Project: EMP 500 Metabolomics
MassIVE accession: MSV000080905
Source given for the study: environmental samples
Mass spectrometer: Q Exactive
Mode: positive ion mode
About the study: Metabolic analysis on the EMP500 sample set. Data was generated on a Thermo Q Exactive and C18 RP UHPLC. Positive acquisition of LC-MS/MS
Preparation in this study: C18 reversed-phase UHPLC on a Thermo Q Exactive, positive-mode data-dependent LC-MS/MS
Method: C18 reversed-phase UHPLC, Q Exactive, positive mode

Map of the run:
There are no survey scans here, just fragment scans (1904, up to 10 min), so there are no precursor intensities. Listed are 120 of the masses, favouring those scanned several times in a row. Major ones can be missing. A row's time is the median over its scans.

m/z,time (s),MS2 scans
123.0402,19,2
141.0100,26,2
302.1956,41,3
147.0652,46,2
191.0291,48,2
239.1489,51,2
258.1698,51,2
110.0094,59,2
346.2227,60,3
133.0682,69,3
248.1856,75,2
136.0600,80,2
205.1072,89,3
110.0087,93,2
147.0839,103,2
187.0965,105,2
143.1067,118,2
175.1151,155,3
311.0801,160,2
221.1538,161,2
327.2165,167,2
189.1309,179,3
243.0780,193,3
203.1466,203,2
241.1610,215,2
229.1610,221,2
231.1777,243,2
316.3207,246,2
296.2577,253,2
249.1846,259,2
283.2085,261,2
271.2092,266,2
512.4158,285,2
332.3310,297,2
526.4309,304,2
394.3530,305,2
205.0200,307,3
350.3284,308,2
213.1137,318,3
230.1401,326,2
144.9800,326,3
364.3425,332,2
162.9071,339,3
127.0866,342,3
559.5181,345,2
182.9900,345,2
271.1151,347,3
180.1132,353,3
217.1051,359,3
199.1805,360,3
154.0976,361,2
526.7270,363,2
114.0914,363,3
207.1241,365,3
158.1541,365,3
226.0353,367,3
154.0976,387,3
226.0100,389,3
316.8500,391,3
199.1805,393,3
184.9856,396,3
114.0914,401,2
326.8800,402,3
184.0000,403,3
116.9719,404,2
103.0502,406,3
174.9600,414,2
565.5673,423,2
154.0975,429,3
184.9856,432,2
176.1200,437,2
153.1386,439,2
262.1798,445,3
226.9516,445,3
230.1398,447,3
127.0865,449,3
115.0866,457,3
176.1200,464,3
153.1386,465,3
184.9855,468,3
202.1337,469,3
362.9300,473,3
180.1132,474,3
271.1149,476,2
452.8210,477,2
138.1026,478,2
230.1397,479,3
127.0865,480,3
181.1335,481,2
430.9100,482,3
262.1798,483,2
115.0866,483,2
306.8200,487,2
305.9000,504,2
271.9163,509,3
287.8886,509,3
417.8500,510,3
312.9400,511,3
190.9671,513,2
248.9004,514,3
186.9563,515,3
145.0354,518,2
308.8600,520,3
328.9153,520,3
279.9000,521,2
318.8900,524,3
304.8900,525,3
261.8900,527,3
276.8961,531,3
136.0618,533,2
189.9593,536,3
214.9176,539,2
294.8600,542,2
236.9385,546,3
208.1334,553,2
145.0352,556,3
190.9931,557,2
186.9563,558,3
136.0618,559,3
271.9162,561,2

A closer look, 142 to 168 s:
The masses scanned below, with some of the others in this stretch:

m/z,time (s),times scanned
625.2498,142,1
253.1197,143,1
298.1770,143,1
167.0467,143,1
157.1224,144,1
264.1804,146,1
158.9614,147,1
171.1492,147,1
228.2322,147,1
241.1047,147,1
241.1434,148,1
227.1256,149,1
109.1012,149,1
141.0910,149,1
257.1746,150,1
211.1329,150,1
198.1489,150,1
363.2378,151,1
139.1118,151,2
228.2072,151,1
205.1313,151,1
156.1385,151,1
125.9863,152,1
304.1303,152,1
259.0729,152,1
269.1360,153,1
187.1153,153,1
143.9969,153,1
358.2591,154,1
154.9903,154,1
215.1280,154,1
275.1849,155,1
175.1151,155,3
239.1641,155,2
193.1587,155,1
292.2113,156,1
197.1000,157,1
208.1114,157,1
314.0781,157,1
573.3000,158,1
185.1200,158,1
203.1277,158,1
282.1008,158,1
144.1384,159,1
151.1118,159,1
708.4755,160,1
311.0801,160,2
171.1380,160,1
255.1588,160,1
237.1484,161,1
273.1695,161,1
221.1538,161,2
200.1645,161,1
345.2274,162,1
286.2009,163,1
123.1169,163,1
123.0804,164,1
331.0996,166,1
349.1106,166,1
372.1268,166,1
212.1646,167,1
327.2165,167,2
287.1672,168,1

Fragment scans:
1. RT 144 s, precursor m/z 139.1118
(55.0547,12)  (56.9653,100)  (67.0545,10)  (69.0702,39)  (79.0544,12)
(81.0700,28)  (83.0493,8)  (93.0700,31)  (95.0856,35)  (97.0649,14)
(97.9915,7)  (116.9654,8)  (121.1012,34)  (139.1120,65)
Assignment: Ion formula C9H15O+; adduct and structure open.
Ranked candidates:
- Trans,cis-2,6-Nonadienal, CCC=CCCC=CC=O as [M+H]+: 0.10
- 4-Hydroxynonenal, CCCCCC(O)C=CC=O as [M+H-H2O]+: 0.05
- 2-prop-2-enylcyclohexan-1-one, C=CCC1CCCCC1=O as [M+H]+: 0.03
- other: 0.82
Peaks:
- 139.1120 precursor
- 121.1012 C9H13+ (loss of H2O)
- 97.0649 C6H9O+ (loss of C3H6)
- 95.0856 C7H11+ (loss of C2H4O)
- 93.0700 C7H9+ (loss of C2H6O)
- 83.0493 C5H7O+ (loss of C4H8)
- 81.0700 C6H9+ (loss of C3H6O)
- 79.0544 C6H7+ (loss of C3H8O)
- 69.0702 C5H9+ (loss of C4H6O)
- 67.0545 C5H7+ (loss of C4H8O)
- 55.0547 C4H7+ (loss of C5H8O)

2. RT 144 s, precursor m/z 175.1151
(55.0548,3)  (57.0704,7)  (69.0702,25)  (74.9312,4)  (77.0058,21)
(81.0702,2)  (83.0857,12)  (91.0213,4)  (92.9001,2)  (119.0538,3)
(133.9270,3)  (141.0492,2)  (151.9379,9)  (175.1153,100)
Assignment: Best ion formula, uncertain: C9H19OS+.
Ranked candidates for C9H18OS [M+H]+:
- CCCCCCCCC=S=O (in silico): 0.13
- other: 0.87
Peaks:
- 175.1153 precursor
- 91.0213 C3H7OS+ (loss of C6H12)
- 83.0857 C6H11+ (loss of C3H8OS)
- 81.0702 C6H9+
- 77.0058 C2H5OS+ (loss of C7H14)
- 69.0702 C5H9+ (loss of C4H10OS)
- 57.0704 C4H9+ (loss of C5H10OS)
- 55.0548 C4H7+ (loss of C5H12OS)

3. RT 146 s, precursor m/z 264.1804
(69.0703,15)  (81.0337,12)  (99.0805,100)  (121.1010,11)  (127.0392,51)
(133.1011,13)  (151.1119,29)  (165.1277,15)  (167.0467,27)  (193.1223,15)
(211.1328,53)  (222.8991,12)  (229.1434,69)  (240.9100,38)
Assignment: Best ion formula, uncertain: C12H26NO5+.
Peaks:
- 229.1434 C12H21O4+ (loss of H2O + NH3)
- 211.1328 C12H19O3+ (loss of 2 H2O + NH3)
- 193.1223 C12H17O2+
- 165.1277 C11H17O+
- 151.1119 C10H15O+
- 133.1011 C10H13+
- 127.0392 C6H7O3+
- 121.1010 C9H13+
- 99.0805 C6H11O+ (loss of C6H15NO4)
- 81.0337 C5H5O+
- 69.0703 C5H9+ (loss of C7H17NO5)

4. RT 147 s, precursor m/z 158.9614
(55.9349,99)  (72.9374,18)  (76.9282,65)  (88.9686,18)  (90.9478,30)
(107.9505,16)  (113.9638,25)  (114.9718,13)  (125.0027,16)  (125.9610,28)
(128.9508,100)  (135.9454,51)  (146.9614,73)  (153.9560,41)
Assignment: Reads as salt cluster ion.

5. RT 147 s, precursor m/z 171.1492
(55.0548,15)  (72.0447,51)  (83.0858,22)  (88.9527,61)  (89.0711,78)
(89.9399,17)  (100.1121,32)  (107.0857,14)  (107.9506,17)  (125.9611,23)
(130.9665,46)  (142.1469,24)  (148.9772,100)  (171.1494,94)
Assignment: C9H19N2O+; most likely C9H18N2O as [M+H]+. No structure assigned.

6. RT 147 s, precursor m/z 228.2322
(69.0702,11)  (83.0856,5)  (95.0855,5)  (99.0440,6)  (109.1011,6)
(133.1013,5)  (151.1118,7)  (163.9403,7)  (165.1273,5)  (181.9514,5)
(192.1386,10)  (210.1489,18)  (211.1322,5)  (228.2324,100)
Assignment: Best ion formula, uncertain: C14H30NO+.

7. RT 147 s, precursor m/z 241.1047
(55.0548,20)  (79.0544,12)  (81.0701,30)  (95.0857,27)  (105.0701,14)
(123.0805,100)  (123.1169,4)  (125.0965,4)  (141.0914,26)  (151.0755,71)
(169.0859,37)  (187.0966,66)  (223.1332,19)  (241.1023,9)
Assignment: Best ion formula, uncertain: C12H17O5+.
Peaks:
- 187.0966 C9H15O4+ (loss of C3H2O)
- 169.0859 C9H13O3+ (loss of C3H4O2)
- 151.0755 C9H11O2+ (loss of C3H6O3)
- 141.0914 C8H13O2+ (loss of C4H4O3)
- 125.0965 C8H13O+ (loss of C4H4O4)
- 123.1169 C9H15+ (loss of C3H2O5)
- 123.0805 C8H11O+ (loss of C4H6O4)
- 105.0701 C8H9+ (loss of C4H8O5)
- 95.0857 C7H11+ (loss of C5H6O5)
- 81.0701 C6H9+ (loss of C6H8O5)
- 79.0544 C6H7+ (loss of C6H10O5)
- 55.0548 C4H7+ (loss of C8H10O5)

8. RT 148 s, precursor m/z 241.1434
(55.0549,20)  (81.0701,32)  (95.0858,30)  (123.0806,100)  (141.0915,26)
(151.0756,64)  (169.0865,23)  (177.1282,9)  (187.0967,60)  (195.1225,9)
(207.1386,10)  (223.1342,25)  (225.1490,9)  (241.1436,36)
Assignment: C13H21O4+; most likely C13H20O4 as [M+H]+. No structure assigned.
Peaks:
- 241.1436 precursor
- 223.1342 C13H19O3+ (loss of H2O)
- 187.0967 C9H15O4+ (loss of C4H6)
- 177.1282 C12H17O+ (loss of CH2O2 + H2O)
- 169.0865 C9H13O3+ (loss of C4H8O)
- 151.0756 C9H11O2+ (loss of C4H10O2)
- 141.0915 C8H13O2+ (loss of C5H8O2)
- 123.0806 C8H11O+ (loss of C5H10O3)
- 95.0858 C7H11+ (loss of C6H10O4)
- 81.0701 C6H9+ (loss of C7H12O4)
- 55.0549 C4H7+ (loss of C9H14O4)

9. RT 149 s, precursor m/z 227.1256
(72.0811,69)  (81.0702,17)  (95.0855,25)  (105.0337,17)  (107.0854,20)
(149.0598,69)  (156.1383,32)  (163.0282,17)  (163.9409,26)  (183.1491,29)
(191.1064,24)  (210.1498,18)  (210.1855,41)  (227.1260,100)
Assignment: Best ion formula, uncertain: C10H20NaO4+. This spectrum alone may not be enough to confirm it.

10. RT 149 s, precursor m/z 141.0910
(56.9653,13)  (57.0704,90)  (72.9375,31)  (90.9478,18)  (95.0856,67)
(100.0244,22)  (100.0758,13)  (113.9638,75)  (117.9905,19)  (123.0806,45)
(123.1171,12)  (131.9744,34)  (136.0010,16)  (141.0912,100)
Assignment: Ion formula C8H13O2+; adduct and structure open.

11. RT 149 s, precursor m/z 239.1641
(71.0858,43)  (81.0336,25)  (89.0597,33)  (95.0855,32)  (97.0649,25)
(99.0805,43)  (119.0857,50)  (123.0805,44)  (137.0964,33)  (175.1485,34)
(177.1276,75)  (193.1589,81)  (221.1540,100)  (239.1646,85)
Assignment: Ion formula C14H23O3+; adduct and structure open.
Peaks:
- 239.1646 precursor
- 221.1540 C14H21O2+ (loss of H2O)
- 193.1589 C13H21O+ (loss of CH2O2)
- 177.1276 C12H17O+ (loss of C2H6O2)
- 175.1485 C13H19+ (loss of CH2O2 + H2O)
- 137.0964 C9H13O+ (loss of C5H10O2)
- 123.0805 C8H11O+ (loss of C6H12O2)
- 119.0857 C9H11+ (loss of C5H12O3)
- 99.0805 C6H11O+ (loss of C8H12O2)
- 97.0649 C6H9O+ (loss of C8H14O2)
- 95.0855 C7H11+ (loss of C7H12O3)
- 81.0336 C5H5O+ (loss of C9H18O2)
- 71.0858 C5H11+ (loss of C9H12O3)

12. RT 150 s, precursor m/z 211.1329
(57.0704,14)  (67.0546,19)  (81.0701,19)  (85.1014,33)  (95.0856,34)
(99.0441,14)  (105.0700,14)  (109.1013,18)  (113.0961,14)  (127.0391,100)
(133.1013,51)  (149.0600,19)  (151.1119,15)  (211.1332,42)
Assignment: Ion formula C12H19O3+; adduct and structure open.
Peaks:
- 211.1332 precursor
- 151.1119 C10H15O+ (loss of C2H4O2)
- 149.0600 C9H9O2+
- 133.1013 C10H13+ (loss of C2H6O3)
- 127.0391 C6H7O3+ (loss of C6H12)
- 113.0961 C7H13O+ (loss of C5H6O2)
- 109.1013 C8H13+ (loss of C4H6O3)
- 105.0700 C8H9+ (loss of C4H10O3)
- 99.0441 C5H7O2+ (loss of C7H12O)
- 95.0856 C7H11+ (loss of C5H8O3)
- 85.1014 C6H13+ (loss of C6H6O3)
- 81.0701 C6H9+ (loss of C6H10O3)
- 67.0546 C5H7+ (loss of C7H12O3)
- 57.0704 C4H9+ (loss of C8H10O3)

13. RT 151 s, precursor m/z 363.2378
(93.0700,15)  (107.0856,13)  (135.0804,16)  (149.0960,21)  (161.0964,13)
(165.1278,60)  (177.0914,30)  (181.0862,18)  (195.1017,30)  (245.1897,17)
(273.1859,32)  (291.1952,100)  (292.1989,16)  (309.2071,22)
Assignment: C18H35O7+; most likely C18H34O7 as [M+H]+. No structure assigned.
Peaks:
- 309.2071 C18H29O4+ (loss of 3 H2O)
- 291.1952 C18H27O3+
- 273.1859 C18H25O2+
- 245.1897 C17H25O+
- 195.1017 C11H15O3+
- 181.0862 C10H13O3+
- 177.0914 C11H13O2+
- 165.1278 C11H17O+
- 161.0964 C11H13O+
- 149.0960 C10H13O+
- 135.0804 C9H11O+
- 107.0856 C8H11+
- 93.0700 C7H9+

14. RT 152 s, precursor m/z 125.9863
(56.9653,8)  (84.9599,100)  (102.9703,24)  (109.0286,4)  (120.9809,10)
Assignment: Reads as calcium adduct ion (CaC3H4NO2+).

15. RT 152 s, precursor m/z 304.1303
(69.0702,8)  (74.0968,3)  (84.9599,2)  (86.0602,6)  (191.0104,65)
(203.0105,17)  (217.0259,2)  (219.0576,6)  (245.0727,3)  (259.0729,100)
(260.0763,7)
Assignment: Losses from the precursor: C2H7N to 259.0729. Small ions: 86.0602 C4H8NO+, 69.0702 C5H9+. No formula scored well. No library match.

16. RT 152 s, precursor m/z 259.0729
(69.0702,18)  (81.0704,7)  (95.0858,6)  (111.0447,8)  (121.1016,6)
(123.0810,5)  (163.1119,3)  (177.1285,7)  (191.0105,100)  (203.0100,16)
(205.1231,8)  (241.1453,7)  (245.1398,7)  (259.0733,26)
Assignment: Losses from the precursor: C4H8 to 203.0100, C5H8 to 191.0105. Small ions: 123.0810 C8H11O+, 121.1016 C9H13+, 111.0447 C6H7O2+, 95.0858 C7H11+, 81.0704 C6H9+, 69.0702 C5H9+. Formula candidates: C11H16O5P+, score 0.42; C12H16ClO4+, score 0.10. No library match.

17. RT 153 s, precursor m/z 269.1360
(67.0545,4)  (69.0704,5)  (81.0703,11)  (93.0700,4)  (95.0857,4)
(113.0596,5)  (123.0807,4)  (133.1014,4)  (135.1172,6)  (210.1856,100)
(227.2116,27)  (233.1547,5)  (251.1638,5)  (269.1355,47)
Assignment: Best ion formula, uncertain: C12H22NaO5+. Some main peaks are unassigned, so the spectrum may be mixed.

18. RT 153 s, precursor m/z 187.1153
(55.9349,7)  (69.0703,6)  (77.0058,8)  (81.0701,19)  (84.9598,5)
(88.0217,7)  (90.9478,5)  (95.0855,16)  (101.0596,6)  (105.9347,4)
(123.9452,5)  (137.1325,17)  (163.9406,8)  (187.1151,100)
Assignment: C10H19OS+; most likely C10H18OS as [M+H]+. No structure assigned.
Ranked candidates for C10H18OS [M+H]+:
- 2-hydroxysulfanyl-1,7,7-trimethylbicyclo[2.2.1]heptane, CC1(C)C2CCC1(C)C(SO)C2: 0.18
- other: 0.82
Peaks:
- 187.1151 precursor
- 137.1325 C10H17+ (loss of H2OS)
- 95.0855 C7H11+ (loss of C3H8OS)
- 81.0701 C6H9+ (loss of C4H10OS)
- 77.0058 C2H5OS+ (loss of C8H14)
- 69.0703 C5H9+ (loss of C5H10OS)

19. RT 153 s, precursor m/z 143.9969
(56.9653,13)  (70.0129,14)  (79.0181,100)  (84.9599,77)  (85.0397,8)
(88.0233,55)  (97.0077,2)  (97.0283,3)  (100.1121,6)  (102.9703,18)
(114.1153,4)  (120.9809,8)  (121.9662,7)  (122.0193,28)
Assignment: Small ions: 79.0181 C5H3O+. No formula scored well. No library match.

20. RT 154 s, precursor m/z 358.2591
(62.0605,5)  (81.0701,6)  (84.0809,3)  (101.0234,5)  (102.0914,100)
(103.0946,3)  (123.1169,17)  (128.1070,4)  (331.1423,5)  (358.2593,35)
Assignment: Best ion formula, uncertain: C19H36NO5+.
Ranked candidates for C19H35NO5 [M+H]+:
- CCCCOC(=O)CCC(=O)OC1CC(C)(C)N(CCO)C(C)(C)C1 (in silico): 0.12
- other: 0.88
Peaks:
- 358.2593 precursor
- 128.1070 C7H14NO+
- 123.1169 C9H15+
- 102.0914 C5H12NO+
- 101.0234 C4H5O3+
- 81.0701 C6H9+
- 62.0605 C2H8NO+

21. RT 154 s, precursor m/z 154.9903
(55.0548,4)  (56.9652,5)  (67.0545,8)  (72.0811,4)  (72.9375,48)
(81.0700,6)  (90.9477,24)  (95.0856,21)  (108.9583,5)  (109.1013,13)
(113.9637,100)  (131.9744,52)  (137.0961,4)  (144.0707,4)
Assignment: Reads as inorganic or metal-containing ion.

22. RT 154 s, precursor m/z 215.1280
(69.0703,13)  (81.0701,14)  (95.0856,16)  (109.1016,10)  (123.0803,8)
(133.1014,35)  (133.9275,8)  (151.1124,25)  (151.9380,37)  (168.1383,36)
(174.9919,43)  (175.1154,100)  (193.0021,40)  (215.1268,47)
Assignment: Best ion formula, uncertain: C11H19O4+. This scan alone may not settle the call.

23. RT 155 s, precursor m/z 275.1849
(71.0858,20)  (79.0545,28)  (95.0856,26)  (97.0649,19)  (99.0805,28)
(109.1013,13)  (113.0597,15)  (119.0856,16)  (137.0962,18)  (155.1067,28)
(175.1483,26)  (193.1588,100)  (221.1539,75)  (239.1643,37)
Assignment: C14H27O5+; most likely C14H26O5 as [M+H]+. No structure assigned.
Peaks:
- 239.1643 C14H23O3+ (loss of 2 H2O)
- 221.1539 C14H21O2+ (loss of 3 H2O)
- 193.1588 C13H21O+
- 175.1483 C13H19+
- 155.1067 C9H15O2+ (loss of C5H12O3)
- 137.0962 C9H13O+
- 119.0856 C9H11+
- 113.0597 C6H9O2+ (loss of C8H18O3)
- 109.1013 C8H13+ (loss of C6H14O5)
- 99.0805 C6H11O+ (loss of C8H16O4)
- 97.0649 C6H9O+ (loss of C8H18O4)
- 95.0856 C7H11+ (loss of C7H16O5)
- 79.0545 C6H7+
- 71.0858 C5H11+

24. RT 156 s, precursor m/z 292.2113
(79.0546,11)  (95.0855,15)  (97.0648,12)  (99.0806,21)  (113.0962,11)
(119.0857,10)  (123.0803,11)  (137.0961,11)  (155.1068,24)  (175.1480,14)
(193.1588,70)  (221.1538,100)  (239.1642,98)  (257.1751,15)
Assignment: Appears at about the same time as scan 23, and together they fit one molecule, C14H26O5, as [M+H]+ there and [M+NH4]+ here. The ion is then C14H30NO5+.
Peaks:
- 257.1751 C14H25O4+ (loss of H2O + NH3)
- 239.1642 C14H23O3+ (loss of 2 H2O + NH3)
- 221.1538 C14H21O2+
- 193.1588 C13H21O+
- 175.1480 C13H19+
- 155.1068 C9H15O2+
- 137.0961 C9H13O+
- 123.0803 C8H11O+
- 119.0857 C9H11+
- 113.0962 C7H13O+ (loss of C7H17NO4)
- 99.0806 C6H11O+ (loss of C8H19NO4)
- 97.0648 C6H9O+
- 95.0855 C7H11+
- 79.0546 C6H7+

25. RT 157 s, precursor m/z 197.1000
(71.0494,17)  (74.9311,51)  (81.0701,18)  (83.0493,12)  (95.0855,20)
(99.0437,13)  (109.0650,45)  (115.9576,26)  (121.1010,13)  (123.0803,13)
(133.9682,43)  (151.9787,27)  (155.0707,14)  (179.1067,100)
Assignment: Small ions: 121.1010 C9H13+, 109.0650 C7H9O+, 95.0855 C7H11+, 83.0493 C5H7O+, 81.0701 C6H9+, 71.0494 C4H7O+. No formula scored well. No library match.

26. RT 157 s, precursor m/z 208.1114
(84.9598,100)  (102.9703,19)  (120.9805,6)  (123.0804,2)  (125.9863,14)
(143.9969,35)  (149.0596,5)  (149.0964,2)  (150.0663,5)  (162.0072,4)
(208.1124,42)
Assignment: Best ion formula, uncertain: C15H14N+. This scan alone may not settle the call. Some main peaks are unassigned, so the spectrum may be mixed.

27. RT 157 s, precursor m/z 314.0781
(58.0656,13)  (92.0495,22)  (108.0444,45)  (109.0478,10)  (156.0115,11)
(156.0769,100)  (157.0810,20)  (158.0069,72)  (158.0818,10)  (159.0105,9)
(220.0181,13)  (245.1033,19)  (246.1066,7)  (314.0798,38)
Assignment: Small ions: 156.0769 C6H10N3O2+, 108.0444 C6H6NO+, 92.0495 C6H6N+, 58.0656 C3H8N+. No formula scored well. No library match.

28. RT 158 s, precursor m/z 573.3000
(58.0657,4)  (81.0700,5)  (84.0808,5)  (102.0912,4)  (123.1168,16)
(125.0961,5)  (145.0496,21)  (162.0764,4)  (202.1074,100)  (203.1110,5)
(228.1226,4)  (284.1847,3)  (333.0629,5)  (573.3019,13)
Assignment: Small ions: 123.1168 C9H15+, 84.0808 C5H10N+, 81.0700 C6H9+. Formula candidates: C27H45N2O11+, score 0.09. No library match.

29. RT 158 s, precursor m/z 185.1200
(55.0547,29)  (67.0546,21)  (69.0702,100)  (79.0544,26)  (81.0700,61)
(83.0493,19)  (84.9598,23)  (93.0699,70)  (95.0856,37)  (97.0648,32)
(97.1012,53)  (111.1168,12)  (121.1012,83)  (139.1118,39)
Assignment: No formula scored well. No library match.

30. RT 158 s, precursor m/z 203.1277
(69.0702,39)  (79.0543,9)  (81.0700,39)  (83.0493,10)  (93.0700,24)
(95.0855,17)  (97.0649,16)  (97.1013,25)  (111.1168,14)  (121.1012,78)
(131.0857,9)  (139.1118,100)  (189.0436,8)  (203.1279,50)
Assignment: [M+H]+ of Sebacic acid (C10H18O4); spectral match. C(=O)(O)CCCCCCCCC(=O)O Shorthand FA 10:1;O2. (Lipids and lipid-like molecules > Fatty Acyls).
Peaks:
- 203.1279 precursor
- 139.1118 C9H15O+ (loss of CH2O2 + H2O)
- 131.0857 C10H11+
- 121.1012 C9H13+
- 111.1168 C8H15+ (loss of C2H4O4)
- 97.1013 C7H13+ (loss of C3H6O4)
- 97.0649 C6H9O+ (loss of C4H10O3)
- 95.0855 C7H11+ (loss of C3H8O4)
- 93.0700 C7H9+
- 83.0493 C5H7O+ (loss of C5H12O3)
- 81.0700 C6H9+ (loss of C4H10O4)
- 79.0543 C6H7+
- 69.0702 C5H9+ (loss of C5H10O4)

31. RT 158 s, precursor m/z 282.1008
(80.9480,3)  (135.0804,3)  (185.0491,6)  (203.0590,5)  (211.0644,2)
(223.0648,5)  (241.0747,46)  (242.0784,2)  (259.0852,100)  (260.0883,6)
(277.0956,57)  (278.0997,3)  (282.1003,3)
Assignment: Reads as metal adduct ion.

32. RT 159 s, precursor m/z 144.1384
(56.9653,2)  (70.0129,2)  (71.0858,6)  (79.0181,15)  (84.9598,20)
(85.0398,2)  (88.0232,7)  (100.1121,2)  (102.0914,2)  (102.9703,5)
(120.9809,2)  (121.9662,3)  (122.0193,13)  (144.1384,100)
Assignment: C8H18NO+; most likely C8H17NO as [M+H]+. No structure assigned.

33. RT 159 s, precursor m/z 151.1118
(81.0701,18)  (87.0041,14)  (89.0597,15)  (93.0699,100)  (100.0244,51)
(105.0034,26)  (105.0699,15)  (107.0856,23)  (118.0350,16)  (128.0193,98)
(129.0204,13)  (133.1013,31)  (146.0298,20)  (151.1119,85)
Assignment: Ion formula C10H15O+; adduct and structure open.

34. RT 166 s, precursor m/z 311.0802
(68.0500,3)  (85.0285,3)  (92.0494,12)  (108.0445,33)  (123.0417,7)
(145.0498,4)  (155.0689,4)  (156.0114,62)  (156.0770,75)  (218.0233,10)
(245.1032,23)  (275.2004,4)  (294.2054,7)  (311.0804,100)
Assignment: Neutral formula C12H14N4O4S ([M+H]+); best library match Sulfadimethoxine, SMILES COc1cc(NS(=O)(=O)c2ccc(N)cc2)nc(OC)n1. The isomer Sulfadoxine (COc1ncnc(NS(=O)(=O)c2ccc(N)cc2)c1OC) fits about as well. (Benzenoids / Benzene and substituted derivatives).
Peaks:
- 311.0804 precursor
- 245.1032 C12H13N4O2+ (loss of H2O2S)
- 218.0233 C6H8N3O4S+ (loss of C6H7N)
- 156.0770 C6H10N3O2+ (loss of C6H5NO2S)
- 156.0114 C6H6NO2S+ (loss of C6H9N3O2)
- 108.0445 C6H6NO+
- 92.0494 C6H6N+

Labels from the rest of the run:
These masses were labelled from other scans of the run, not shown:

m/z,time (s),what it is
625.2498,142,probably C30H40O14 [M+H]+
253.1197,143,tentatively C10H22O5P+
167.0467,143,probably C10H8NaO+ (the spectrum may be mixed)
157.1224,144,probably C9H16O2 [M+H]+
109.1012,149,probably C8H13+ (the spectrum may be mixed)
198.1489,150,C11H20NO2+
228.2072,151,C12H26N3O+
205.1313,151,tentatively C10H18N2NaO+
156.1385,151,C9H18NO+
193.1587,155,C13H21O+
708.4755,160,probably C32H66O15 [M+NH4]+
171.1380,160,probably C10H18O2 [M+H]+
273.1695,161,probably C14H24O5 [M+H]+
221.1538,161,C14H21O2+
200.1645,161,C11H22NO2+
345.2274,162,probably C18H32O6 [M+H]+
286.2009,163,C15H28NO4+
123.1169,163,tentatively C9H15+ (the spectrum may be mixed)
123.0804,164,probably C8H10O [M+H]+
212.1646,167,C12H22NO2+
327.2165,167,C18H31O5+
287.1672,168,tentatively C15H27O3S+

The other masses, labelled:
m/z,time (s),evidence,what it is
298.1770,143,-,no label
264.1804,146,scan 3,tentatively C12H26NO5+
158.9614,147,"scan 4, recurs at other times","probably a salt cluster ion (perhaps background, or a peak's tail)"
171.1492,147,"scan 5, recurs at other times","probably C9H18N2O [M+H]+ (perhaps background, or a peak's tail)"
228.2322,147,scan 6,tentatively C14H30NO+
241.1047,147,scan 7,tentatively C12H17O5+
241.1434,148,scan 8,probably C13H20O4 [M+H]+
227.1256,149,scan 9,tentatively C10H20NaO4+
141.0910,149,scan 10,probably C8H13O2+
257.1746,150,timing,probably [M+H-H2O]+ of the molecule that gives 275.1849 (C14H26O5)
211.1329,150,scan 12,C12H19O3+
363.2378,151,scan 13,probably C18H34O7 [M+H]+
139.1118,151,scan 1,C9H15O+
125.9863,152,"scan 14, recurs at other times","probably a calcium adduct ion (perhaps background, or a peak's tail)"
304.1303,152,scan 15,no label
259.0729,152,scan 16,no label
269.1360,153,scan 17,tentatively C12H22NaO5+ (the spectrum may be mixed)
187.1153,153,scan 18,probably C10H18OS [M+H]+
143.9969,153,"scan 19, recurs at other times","no label (perhaps background, or a peak's tail)"
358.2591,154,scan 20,tentatively C19H36NO5+
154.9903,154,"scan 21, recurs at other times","probably an inorganic or metal-containing ion (perhaps background, or a peak's tail)"
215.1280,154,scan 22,tentatively C11H19O4+
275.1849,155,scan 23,probably C14H26O5 [M+H]+
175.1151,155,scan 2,tentatively C9H19OS+
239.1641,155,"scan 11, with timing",probably [M+H-2H2O]+ of the molecule that gives 275.1849 (C14H26O5)
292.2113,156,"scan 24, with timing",probably [M+NH4]+ of the molecule that gives 275.1849 (C14H26O5)
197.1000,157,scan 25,no label
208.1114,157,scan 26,tentatively C15H14N+ (the spectrum may be mixed)
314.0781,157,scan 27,no label
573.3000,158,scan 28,no label
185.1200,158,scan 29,no label
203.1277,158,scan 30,"putatively Sebacic acid, C10H18O4 [M+H]+"
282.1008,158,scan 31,probably a metal adduct ion
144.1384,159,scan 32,probably C8H17NO [M+H]+
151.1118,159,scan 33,probably C10H15O+
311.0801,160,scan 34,"putatively Sulfadimethoxine or an isomer, C12H14N4O4S [M+H]+, often an added standard"
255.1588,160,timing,probably [M+H-H2O]+ of the molecule that gives 273.1695 (C14H24O5)
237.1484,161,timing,probably [M+H-2H2O]+ of the molecule that gives 273.1695 (C14H24O5)
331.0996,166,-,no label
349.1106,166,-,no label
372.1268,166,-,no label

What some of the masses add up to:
- At 155 s, 4 masses probably come from one molecule, C14H26O5: 275.1849 [M+H]+, 292.2113 [M+NH4]+, 257.1746 [M+H-H2O]+ and 239.1641 [M+H-2H2O]+.
- At 161 s, 3 masses probably come from one molecule, C14H24O5: 273.1695 [M+H]+, 255.1588 [M+H-H2O]+ and 237.1484 [M+H-2H2O]+.